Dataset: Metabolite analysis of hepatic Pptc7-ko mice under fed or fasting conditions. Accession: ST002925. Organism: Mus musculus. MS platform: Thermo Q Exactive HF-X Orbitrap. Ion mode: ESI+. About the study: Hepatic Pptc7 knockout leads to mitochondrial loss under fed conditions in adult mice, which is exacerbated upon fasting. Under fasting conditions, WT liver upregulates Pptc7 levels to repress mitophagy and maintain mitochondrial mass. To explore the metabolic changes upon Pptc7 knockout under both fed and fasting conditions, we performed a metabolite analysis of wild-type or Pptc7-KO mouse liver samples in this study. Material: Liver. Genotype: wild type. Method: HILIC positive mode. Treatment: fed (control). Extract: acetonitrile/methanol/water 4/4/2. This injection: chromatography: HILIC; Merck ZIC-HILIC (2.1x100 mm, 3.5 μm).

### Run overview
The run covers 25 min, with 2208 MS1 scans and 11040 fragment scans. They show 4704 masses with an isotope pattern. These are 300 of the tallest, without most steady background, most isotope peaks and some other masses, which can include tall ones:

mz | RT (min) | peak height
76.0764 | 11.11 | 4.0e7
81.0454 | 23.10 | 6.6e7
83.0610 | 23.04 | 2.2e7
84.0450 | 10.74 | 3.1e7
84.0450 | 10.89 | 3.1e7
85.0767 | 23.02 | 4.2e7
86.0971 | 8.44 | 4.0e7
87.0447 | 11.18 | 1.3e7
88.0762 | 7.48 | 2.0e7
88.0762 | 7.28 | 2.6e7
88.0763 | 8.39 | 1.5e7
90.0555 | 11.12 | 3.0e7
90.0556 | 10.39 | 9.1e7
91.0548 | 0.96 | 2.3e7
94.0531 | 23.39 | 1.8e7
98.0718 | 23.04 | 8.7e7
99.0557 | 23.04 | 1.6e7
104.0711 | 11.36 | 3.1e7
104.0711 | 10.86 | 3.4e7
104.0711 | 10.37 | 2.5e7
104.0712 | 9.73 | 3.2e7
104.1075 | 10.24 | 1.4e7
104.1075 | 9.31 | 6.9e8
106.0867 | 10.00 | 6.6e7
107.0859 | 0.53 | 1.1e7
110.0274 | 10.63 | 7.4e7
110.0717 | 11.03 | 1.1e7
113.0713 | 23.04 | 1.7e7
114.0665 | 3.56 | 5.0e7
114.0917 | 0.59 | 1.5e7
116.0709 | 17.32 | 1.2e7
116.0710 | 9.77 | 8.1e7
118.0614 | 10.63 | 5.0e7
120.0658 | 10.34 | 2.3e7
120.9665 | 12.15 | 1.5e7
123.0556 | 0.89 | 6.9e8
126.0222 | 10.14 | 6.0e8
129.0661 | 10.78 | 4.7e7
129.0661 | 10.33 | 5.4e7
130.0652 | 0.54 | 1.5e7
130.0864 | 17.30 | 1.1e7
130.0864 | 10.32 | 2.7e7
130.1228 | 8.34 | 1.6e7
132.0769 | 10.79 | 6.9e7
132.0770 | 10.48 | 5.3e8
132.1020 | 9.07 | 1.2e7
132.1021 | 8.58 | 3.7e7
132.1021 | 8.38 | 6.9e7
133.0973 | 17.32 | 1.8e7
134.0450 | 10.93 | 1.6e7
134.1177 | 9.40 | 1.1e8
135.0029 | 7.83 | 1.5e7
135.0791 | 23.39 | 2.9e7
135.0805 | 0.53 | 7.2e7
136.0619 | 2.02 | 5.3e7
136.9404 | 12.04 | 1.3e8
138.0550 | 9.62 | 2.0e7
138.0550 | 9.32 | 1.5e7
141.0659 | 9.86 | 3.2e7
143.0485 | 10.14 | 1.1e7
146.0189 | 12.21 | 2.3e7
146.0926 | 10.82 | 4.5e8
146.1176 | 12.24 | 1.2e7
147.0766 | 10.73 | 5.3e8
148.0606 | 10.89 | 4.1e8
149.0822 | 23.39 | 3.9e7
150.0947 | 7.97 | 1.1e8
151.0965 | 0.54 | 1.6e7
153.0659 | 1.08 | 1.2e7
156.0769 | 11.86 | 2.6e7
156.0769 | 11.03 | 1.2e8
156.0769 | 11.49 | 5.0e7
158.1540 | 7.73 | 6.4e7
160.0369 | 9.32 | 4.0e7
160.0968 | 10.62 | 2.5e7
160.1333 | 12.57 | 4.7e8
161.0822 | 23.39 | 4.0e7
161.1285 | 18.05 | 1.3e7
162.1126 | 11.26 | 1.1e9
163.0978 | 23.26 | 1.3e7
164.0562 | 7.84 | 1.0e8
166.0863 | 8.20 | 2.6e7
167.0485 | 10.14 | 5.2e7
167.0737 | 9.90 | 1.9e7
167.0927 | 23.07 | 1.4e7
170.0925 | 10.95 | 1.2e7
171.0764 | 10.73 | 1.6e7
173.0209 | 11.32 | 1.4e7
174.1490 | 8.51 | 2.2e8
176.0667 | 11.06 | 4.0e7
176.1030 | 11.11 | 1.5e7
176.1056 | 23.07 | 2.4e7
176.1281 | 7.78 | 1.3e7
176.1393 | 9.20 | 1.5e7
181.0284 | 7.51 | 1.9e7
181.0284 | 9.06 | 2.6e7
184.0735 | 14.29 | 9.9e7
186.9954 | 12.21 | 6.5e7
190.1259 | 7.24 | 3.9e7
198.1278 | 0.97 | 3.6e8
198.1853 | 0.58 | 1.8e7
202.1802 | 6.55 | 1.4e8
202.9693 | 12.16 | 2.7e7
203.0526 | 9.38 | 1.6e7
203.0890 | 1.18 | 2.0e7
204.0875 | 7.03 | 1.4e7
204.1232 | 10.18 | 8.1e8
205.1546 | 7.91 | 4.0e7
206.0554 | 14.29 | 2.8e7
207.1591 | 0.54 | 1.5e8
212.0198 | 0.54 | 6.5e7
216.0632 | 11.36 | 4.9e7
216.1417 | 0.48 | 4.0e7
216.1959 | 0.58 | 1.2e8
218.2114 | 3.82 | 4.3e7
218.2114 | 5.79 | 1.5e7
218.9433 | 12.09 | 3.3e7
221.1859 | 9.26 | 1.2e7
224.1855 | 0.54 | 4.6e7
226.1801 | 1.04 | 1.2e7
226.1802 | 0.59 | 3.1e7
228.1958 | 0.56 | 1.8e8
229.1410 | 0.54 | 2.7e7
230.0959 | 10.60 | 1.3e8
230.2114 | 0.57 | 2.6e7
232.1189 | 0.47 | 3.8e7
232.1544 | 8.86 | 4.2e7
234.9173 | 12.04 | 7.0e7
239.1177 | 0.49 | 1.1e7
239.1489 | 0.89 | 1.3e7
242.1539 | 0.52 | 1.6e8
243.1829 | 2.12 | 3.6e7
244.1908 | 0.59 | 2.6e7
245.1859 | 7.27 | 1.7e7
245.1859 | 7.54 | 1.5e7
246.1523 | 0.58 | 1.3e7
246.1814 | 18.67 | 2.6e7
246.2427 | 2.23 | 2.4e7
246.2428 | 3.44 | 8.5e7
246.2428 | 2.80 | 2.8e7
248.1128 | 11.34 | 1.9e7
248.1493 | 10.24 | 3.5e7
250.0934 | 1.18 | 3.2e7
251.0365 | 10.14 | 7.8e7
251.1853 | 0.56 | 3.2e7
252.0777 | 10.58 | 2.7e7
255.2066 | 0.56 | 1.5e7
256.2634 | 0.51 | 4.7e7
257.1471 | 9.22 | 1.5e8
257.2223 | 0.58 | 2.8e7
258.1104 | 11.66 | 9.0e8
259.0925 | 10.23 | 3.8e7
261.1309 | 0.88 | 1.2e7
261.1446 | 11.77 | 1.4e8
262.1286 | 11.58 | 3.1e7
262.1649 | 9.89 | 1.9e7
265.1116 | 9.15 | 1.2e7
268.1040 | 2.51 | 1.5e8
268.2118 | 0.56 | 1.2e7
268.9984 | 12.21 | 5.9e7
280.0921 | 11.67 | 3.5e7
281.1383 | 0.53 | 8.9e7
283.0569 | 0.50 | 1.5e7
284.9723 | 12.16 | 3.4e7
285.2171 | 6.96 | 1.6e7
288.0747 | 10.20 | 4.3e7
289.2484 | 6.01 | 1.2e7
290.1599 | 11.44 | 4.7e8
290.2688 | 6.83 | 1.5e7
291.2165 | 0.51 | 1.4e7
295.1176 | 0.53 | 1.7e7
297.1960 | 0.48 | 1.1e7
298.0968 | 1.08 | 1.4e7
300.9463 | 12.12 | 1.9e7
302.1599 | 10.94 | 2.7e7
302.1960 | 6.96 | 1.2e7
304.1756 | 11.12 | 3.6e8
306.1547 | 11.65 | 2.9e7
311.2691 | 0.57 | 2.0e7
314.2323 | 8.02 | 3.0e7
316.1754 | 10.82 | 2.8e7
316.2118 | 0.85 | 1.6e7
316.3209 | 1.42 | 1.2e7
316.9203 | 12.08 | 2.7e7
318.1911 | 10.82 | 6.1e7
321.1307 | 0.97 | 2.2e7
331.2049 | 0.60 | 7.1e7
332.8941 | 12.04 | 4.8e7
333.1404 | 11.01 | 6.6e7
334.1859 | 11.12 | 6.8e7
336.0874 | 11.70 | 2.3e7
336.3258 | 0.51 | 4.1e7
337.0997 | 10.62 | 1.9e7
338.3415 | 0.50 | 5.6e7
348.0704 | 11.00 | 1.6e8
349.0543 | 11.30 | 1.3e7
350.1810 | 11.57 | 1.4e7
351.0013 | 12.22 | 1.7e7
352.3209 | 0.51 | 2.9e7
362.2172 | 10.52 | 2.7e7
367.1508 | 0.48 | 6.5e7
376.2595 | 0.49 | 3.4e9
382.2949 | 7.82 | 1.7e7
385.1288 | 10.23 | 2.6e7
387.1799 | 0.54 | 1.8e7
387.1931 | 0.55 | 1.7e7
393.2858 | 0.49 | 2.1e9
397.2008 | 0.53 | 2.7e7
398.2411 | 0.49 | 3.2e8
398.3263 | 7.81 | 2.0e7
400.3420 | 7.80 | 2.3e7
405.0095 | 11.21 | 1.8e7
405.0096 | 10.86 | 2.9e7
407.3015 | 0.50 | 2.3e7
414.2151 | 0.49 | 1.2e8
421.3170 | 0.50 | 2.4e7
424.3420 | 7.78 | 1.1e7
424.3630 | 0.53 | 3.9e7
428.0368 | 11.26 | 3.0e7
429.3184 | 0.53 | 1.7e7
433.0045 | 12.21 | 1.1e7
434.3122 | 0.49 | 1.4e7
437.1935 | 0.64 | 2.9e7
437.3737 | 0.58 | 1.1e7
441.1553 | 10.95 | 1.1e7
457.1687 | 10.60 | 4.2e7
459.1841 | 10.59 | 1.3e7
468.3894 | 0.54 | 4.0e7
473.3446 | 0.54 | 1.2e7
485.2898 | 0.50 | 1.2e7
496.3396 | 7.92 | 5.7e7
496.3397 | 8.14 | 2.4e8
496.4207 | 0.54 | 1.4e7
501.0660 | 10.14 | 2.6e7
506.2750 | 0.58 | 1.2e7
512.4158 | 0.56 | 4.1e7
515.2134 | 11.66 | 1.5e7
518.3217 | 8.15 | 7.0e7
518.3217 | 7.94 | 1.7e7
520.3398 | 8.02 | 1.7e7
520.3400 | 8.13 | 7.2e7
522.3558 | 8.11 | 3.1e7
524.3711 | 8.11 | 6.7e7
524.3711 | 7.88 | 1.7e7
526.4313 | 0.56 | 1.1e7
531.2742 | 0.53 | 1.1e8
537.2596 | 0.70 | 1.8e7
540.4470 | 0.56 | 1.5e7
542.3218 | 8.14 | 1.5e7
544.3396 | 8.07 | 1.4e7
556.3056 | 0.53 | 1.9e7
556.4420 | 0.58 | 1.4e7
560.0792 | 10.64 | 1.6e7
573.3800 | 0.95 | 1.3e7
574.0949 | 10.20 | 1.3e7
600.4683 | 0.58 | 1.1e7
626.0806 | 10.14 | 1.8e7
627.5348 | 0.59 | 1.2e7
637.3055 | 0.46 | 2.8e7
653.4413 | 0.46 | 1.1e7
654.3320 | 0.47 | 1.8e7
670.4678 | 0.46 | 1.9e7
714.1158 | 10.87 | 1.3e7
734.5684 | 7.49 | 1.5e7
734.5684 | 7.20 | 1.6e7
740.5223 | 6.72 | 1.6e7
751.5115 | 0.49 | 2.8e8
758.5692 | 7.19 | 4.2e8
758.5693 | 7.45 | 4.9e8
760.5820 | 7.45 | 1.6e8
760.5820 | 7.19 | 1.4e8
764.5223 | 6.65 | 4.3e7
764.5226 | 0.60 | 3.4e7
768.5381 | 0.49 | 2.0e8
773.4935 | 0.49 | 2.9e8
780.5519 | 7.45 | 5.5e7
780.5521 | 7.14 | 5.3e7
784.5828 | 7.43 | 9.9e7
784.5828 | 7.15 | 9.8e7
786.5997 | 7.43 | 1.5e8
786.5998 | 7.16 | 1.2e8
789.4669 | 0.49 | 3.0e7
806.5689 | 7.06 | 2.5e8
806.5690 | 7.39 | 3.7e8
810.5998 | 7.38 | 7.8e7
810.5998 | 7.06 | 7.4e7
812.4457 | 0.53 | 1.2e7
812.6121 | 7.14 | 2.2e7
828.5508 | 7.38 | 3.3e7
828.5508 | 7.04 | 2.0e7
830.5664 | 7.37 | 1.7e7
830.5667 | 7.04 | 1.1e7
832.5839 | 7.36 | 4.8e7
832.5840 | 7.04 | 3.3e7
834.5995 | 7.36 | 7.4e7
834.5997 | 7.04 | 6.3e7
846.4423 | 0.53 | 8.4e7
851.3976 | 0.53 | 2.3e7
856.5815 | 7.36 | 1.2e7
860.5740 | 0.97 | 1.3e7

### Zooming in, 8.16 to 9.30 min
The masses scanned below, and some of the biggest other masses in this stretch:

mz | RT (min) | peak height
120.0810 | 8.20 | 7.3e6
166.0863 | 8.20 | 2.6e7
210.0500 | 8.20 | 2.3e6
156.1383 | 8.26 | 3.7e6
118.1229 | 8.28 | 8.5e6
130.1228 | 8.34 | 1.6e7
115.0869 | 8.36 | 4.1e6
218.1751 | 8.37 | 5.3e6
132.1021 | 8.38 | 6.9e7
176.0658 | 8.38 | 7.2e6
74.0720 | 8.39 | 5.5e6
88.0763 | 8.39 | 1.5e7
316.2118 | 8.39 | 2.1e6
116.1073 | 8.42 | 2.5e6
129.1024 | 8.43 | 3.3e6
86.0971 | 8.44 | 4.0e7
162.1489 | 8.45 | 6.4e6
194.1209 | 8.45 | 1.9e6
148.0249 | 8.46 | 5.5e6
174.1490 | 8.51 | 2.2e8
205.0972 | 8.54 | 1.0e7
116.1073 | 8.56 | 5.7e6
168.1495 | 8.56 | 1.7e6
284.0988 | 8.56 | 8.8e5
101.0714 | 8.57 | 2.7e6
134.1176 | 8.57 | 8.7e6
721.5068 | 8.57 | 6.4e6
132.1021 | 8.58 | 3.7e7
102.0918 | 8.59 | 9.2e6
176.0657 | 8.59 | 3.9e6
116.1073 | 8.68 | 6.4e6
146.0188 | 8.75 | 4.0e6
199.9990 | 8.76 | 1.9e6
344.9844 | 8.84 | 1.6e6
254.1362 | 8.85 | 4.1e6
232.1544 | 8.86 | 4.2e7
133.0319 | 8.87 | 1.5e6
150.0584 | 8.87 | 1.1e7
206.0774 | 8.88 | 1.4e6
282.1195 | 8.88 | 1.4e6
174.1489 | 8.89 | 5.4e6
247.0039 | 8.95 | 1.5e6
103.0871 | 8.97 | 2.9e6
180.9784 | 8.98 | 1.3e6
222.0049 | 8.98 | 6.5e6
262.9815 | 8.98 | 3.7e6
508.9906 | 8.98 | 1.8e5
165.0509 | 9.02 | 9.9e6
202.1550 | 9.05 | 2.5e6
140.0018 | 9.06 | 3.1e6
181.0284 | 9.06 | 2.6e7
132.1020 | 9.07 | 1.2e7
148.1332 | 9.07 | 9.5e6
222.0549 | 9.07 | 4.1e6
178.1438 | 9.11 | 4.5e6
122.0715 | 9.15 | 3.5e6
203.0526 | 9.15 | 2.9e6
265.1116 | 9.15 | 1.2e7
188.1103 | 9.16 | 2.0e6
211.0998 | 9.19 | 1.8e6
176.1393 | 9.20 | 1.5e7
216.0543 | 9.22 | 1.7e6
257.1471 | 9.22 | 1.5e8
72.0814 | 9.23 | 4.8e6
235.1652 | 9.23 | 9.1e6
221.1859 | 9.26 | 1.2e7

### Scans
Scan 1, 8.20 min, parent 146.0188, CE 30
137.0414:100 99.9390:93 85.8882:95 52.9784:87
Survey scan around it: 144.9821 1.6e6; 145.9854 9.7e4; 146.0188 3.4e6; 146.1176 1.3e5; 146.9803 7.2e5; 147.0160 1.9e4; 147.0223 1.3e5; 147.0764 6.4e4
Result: Reads as inorganic or metal-containing ion. (p = 0.65)

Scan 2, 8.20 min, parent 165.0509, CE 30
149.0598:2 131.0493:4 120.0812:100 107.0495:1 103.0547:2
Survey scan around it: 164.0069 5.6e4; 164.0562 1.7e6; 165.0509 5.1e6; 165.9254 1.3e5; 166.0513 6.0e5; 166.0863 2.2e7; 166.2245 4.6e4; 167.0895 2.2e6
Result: Likely magnesium adduct ion: MgC6H9N2O2+. A better scan would help confirm this. (p = 0.92)

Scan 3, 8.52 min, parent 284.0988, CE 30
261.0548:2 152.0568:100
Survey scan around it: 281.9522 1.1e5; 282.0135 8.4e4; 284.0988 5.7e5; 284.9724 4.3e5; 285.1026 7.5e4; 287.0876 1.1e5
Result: Likely formula C10H13N5O5 ([M+H]+, ion C10H14N5O5+). (p = 0.72).
Candidates for C10H13N5O5 [M+H]+, with the chance of each: Guanosine, Nc1nc2c(ncn2C2OC(CO)C(O)C2O)c(=O)[nH]1, p=0.32 | Crotonoside, Nc1nc(O)nc2c1ncn2C1OC(CO)C(O)C1O, p=0.07 | OCC1OC(n2cnc3c(NO)ncnc32)C(O)C1O, p=0.03 | not listed, p=0.58

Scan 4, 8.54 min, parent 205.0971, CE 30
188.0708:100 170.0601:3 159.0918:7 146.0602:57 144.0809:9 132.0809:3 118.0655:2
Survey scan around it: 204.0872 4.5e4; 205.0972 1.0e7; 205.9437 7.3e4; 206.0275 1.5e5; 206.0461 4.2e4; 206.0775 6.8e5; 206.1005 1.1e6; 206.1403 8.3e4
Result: Assigned product ions: 188.0708 C11H10NO2+, 159.0918 C10H11N2+, 146.0602 C9H8NO+, 144.0809 C10H10N+. [M+H]+, C11H12N2O2, c1(CC(N)C(=O)O)c[nH]c2ccccc12, Tryptophan [level 2] Ambiguous: O=C(O)CNCc1c[nH]c2ccccc12 fits too.

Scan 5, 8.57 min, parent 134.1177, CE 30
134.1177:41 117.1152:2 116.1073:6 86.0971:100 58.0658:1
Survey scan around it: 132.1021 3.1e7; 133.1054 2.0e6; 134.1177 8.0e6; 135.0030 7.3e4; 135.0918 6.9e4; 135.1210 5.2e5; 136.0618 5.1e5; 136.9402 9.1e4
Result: Assigned ions: 116.1073 C6H14NO+, 86.0971 C5H12N+. The ion is C6H16NO2+. (p = 1.00)

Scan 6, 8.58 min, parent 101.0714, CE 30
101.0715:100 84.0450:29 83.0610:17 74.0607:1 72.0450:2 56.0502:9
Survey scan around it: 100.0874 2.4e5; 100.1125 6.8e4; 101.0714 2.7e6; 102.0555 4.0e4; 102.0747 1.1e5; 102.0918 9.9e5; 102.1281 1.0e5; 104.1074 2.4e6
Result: Assigned ions: 84.0450 C4H6NO+, 83.0610 C4H7N2+, 72.0450 C3H6NO+, 56.0502 C3H6N+. The ion is C4H9N2O+. (p = 1.00)

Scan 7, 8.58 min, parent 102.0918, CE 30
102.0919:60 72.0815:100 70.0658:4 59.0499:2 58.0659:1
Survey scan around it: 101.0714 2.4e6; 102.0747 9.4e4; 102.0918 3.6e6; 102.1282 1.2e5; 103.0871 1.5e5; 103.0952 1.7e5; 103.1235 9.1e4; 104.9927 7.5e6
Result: Ion formula probably C5H12NO+. (p = 0.86)

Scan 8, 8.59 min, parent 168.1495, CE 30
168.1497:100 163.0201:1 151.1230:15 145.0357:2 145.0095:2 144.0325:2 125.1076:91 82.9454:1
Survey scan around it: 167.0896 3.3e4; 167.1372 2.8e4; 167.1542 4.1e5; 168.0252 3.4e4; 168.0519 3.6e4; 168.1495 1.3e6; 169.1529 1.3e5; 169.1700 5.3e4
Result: Fragment formulas: 151.1230 C9H15N2+, 125.1076 C7H13N2+. Likely formula C9H17N3 ([M+H]+, ion C9H18N3+). (p = 0.92)

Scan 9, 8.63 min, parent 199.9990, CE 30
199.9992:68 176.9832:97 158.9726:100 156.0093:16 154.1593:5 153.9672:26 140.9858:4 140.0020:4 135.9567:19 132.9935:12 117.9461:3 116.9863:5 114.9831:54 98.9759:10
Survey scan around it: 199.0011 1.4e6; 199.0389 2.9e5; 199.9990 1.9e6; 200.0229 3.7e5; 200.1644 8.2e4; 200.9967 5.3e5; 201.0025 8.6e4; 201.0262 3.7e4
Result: Reads as inorganic or metal-containing ion. (p = 0.80)

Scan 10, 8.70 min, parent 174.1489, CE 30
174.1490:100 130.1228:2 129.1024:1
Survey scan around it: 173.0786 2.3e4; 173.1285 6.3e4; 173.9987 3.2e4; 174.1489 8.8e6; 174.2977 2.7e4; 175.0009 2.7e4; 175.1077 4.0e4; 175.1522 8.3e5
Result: The ion is C9H20NO2+. (p = 0.98)

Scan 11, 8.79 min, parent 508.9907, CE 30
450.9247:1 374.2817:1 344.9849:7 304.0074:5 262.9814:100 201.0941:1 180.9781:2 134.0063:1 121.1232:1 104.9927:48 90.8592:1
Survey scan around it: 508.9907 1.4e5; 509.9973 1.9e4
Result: Reads as inorganic or metal-containing ion. (p = 0.80)

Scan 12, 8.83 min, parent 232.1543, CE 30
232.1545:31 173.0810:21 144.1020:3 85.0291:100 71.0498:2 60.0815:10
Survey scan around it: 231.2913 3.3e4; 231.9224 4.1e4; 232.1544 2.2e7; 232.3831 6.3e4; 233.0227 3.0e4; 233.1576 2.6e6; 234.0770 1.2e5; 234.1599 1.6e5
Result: [M]+ of CAR 4:0, C11H22NO4; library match, given at the level the spectrum supports.

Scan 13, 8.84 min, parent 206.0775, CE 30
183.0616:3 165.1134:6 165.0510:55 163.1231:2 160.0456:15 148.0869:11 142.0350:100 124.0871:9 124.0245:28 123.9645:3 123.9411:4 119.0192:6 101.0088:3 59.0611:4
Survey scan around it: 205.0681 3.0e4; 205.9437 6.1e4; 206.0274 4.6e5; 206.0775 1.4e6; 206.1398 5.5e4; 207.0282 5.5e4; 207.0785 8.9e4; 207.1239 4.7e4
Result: Likely magnesium adduct ion: MgC8H12N3O2+. (p = 0.76)

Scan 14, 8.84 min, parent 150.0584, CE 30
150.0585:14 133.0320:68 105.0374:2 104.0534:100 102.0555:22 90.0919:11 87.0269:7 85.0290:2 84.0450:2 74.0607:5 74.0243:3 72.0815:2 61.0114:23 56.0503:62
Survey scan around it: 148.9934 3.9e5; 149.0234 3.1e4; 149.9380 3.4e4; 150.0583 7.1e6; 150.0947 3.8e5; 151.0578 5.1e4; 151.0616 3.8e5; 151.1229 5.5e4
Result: Neutral losses: H3N (ammonia) to 133.0320, CH2O2 (formic acid (or H2O + CO)) to 104.0534. [M+H]+, C5H11NO2S, S(C)CCC(N)C(=O)O, Methionine [level 2]

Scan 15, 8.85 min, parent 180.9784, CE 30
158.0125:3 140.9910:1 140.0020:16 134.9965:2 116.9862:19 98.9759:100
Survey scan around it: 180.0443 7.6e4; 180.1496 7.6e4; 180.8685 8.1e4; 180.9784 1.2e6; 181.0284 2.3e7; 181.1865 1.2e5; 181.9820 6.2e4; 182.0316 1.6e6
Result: Reads as inorganic or metal-containing ion. (p = 0.80) The spectrum may be mixed.

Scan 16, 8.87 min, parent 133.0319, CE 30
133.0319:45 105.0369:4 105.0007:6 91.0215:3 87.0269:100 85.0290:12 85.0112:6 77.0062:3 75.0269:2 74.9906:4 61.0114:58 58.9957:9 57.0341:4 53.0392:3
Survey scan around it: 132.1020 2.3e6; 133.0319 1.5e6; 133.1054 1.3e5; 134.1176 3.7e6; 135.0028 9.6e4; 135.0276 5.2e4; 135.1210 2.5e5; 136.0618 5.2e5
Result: Comes out with scan 14, and together they fit one molecule, C5H11NO2S, as [M+H]+ there and [M+H-NH3]+ here. The ion is then C5H9O2S+.

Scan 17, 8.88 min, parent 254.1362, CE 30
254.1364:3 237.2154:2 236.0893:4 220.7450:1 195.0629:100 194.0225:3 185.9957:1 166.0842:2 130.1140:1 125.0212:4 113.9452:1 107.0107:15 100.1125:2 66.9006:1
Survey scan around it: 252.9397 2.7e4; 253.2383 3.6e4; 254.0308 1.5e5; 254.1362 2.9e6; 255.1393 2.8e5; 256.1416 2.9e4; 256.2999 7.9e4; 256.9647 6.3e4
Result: Assigned ions: 195.0629 C8H12NaO4+, 107.0107 C4H4NaO2+. Likely formula C11H21NO4 ([M+Na]+, ion C11H21NNaO4+). (p = 0.78)

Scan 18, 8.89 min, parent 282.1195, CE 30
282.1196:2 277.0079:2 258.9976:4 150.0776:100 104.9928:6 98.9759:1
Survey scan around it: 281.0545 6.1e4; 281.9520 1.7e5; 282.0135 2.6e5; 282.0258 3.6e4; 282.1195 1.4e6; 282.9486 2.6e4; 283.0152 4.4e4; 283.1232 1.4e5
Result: The ion is C11H16N5O4+. (p = 0.99)

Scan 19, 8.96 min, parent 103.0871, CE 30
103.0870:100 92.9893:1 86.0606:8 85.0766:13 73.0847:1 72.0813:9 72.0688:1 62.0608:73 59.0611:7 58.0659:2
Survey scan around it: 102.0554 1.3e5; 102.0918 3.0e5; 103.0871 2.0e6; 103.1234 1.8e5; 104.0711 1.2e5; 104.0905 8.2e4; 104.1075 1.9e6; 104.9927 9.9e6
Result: The ion is C4H11N2O+. (p = 1.00)

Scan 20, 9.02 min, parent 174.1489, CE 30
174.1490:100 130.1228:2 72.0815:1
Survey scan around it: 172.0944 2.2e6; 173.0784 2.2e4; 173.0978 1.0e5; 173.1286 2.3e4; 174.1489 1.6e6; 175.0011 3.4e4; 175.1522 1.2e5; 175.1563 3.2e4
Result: Likely formula C9H19NO2 ([M+H]+, ion C9H20NO2+). A better scan would help confirm this. (p = 0.70)

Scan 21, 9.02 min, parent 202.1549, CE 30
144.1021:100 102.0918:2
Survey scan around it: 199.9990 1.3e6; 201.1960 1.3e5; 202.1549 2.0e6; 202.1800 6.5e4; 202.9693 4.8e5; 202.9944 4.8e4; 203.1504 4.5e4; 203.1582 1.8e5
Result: The ion is C9H20N3O2+. (p = 0.95)

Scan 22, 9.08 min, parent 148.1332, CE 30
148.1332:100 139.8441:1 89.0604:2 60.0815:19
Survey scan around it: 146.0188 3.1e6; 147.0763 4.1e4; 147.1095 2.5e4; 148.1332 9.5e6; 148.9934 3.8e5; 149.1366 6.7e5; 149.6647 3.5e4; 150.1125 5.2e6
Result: The ion is C7H18NO2+. (p = 0.98)

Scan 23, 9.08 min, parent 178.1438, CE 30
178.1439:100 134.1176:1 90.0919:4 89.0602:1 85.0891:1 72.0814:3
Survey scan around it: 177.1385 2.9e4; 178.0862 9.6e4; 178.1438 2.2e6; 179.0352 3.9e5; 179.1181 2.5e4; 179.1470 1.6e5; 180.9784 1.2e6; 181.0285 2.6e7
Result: The ion is C8H20NO3+. (p = 1.00)

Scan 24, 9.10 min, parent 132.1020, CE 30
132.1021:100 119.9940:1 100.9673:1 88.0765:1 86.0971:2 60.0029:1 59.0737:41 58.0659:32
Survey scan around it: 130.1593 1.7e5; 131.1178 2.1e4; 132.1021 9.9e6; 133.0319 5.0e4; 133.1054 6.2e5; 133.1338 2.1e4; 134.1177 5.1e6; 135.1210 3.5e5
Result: The ion is C6H14NO2+. (p = 1.00).
Candidates for C6H13NO2 [M+H]+, with the chance of each: Alanine betaine, CC(C(=O)[O-])[N+](C)(C)C, p=0.27 | not listed, p=0.73

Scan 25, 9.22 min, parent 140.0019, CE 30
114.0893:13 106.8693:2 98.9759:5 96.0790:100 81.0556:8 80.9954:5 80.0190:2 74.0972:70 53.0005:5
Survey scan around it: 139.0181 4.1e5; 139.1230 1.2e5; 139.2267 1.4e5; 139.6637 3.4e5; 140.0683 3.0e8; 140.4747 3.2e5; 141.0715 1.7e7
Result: Reads as inorganic or metal-containing ion. A better scan would help confirm this. (p = 0.78) The spectrum may be mixed.

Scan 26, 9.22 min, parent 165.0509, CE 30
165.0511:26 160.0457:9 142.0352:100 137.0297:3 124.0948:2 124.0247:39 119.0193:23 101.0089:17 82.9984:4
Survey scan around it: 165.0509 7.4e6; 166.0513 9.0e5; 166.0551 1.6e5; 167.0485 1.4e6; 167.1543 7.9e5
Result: Likely magnesium adduct ion: MgC6H9N2O2+. (p = 0.94)

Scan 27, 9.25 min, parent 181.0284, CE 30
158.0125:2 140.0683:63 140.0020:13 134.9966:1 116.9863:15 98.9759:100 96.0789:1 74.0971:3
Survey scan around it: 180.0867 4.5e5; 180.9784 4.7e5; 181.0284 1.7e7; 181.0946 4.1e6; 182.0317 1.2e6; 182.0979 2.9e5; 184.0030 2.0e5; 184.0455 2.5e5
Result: Likely calcium adduct ion: CaC6H9N2O2+. A better scan would help confirm this. (p = 0.88)

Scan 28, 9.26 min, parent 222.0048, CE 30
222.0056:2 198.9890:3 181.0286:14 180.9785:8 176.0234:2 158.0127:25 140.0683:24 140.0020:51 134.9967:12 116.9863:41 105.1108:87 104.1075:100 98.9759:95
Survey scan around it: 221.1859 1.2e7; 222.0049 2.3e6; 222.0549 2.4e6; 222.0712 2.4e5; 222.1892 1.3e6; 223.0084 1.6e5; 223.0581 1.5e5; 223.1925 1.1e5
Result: Likely calcium adduct ion: CaC6H9NO4Na+. (p = 0.60) The spectrum may be mixed.

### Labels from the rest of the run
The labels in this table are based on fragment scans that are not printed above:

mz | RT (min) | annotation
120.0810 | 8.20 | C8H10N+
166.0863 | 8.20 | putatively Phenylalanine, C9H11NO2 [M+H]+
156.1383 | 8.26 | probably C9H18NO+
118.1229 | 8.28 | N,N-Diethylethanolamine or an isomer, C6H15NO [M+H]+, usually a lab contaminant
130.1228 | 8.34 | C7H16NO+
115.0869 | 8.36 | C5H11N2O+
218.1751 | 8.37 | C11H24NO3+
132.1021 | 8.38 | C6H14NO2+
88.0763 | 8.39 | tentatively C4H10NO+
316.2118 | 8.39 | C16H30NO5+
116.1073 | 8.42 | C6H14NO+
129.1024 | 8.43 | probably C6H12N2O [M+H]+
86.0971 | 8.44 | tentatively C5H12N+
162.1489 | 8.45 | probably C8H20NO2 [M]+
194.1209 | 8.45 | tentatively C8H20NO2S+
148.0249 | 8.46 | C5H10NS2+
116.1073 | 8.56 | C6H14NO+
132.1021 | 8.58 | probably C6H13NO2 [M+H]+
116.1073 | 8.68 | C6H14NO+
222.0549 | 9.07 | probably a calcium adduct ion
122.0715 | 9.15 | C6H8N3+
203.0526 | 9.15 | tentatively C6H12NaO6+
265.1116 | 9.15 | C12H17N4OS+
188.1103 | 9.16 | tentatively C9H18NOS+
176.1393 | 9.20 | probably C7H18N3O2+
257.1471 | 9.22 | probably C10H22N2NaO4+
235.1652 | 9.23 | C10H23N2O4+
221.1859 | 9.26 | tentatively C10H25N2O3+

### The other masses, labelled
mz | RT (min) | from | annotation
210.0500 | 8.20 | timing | probably [M+2Na-H]+ of the molecule that gives 166.0863 (putatively Phenylalanine)
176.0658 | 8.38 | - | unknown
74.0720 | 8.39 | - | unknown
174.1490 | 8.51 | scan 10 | C9H20NO2+
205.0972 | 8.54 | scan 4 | putatively Tryptophan or an isomer, C11H12N2O2 [M+H]+
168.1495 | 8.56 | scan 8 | probably C9H17N3 [M+H]+
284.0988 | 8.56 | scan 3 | probably C10H13N5O5 [M+H]+
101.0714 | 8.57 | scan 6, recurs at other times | C4H9N2O+ (perhaps background, or a peak's tail)
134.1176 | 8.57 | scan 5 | C6H16NO2+
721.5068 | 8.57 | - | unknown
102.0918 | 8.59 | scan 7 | tentatively C5H12NO+
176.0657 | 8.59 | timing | probably [M+2Na-H]+ of the molecule that gives 132.1021 (C6H13NO2)
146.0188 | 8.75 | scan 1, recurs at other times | probably an inorganic or metal-containing ion (perhaps background, or a peak's tail)
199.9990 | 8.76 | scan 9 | probably an inorganic or metal-containing ion
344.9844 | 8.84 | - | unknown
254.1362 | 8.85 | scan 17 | probably C11H21NO4 [M+Na]+
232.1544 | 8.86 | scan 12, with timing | putatively CAR 4:0, C11H22NO4 [M]+, though it may just be [M+H]+ of the molecule that gives 254.1362 (C11H21NO4)
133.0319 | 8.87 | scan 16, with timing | probably [M+H-NH3]+ of the molecule that gives 150.0584 (putatively Methionine)
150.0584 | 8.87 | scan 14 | putatively Methionine, C5H11NO2S [M+H]+
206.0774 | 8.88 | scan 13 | probably a magnesium adduct ion
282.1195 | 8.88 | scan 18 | C11H16N5O4+
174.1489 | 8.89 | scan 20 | probably C9H19NO2 [M+H]+
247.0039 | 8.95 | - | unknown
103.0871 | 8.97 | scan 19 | C4H11N2O+
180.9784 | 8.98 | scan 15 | probably an inorganic or metal-containing ion
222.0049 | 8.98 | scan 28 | probably a calcium adduct ion
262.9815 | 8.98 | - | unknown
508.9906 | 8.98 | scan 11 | probably an inorganic or metal-containing ion
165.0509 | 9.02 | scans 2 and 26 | probably a magnesium adduct ion
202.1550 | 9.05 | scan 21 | C9H20N3O2+
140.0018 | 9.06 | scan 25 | probably an inorganic or metal-containing ion
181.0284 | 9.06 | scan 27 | probably a calcium adduct ion
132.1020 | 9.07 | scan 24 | C6H14NO2+
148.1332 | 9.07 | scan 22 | C7H18NO2+
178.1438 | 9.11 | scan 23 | C8H20NO3+
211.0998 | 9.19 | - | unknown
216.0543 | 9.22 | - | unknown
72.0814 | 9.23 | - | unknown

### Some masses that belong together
- At 8.20 min, 2 masses probably come from one molecule, putatively Phenylalanine (C9H11NO2): 166.0863 [M+H]+ and 210.0500 [M+2Na-H]+.
- At 8.58 min, 2 masses probably come from one molecule, C6H13NO2: 132.1021 [M+H]+ and 176.0657 [M+2Na-H]+.
- At 8.87 min, 2 masses probably come from one molecule, putatively Methionine (C5H11NO2S): 150.0584 [M+H]+ and 133.0319 [M+H-NH3]+.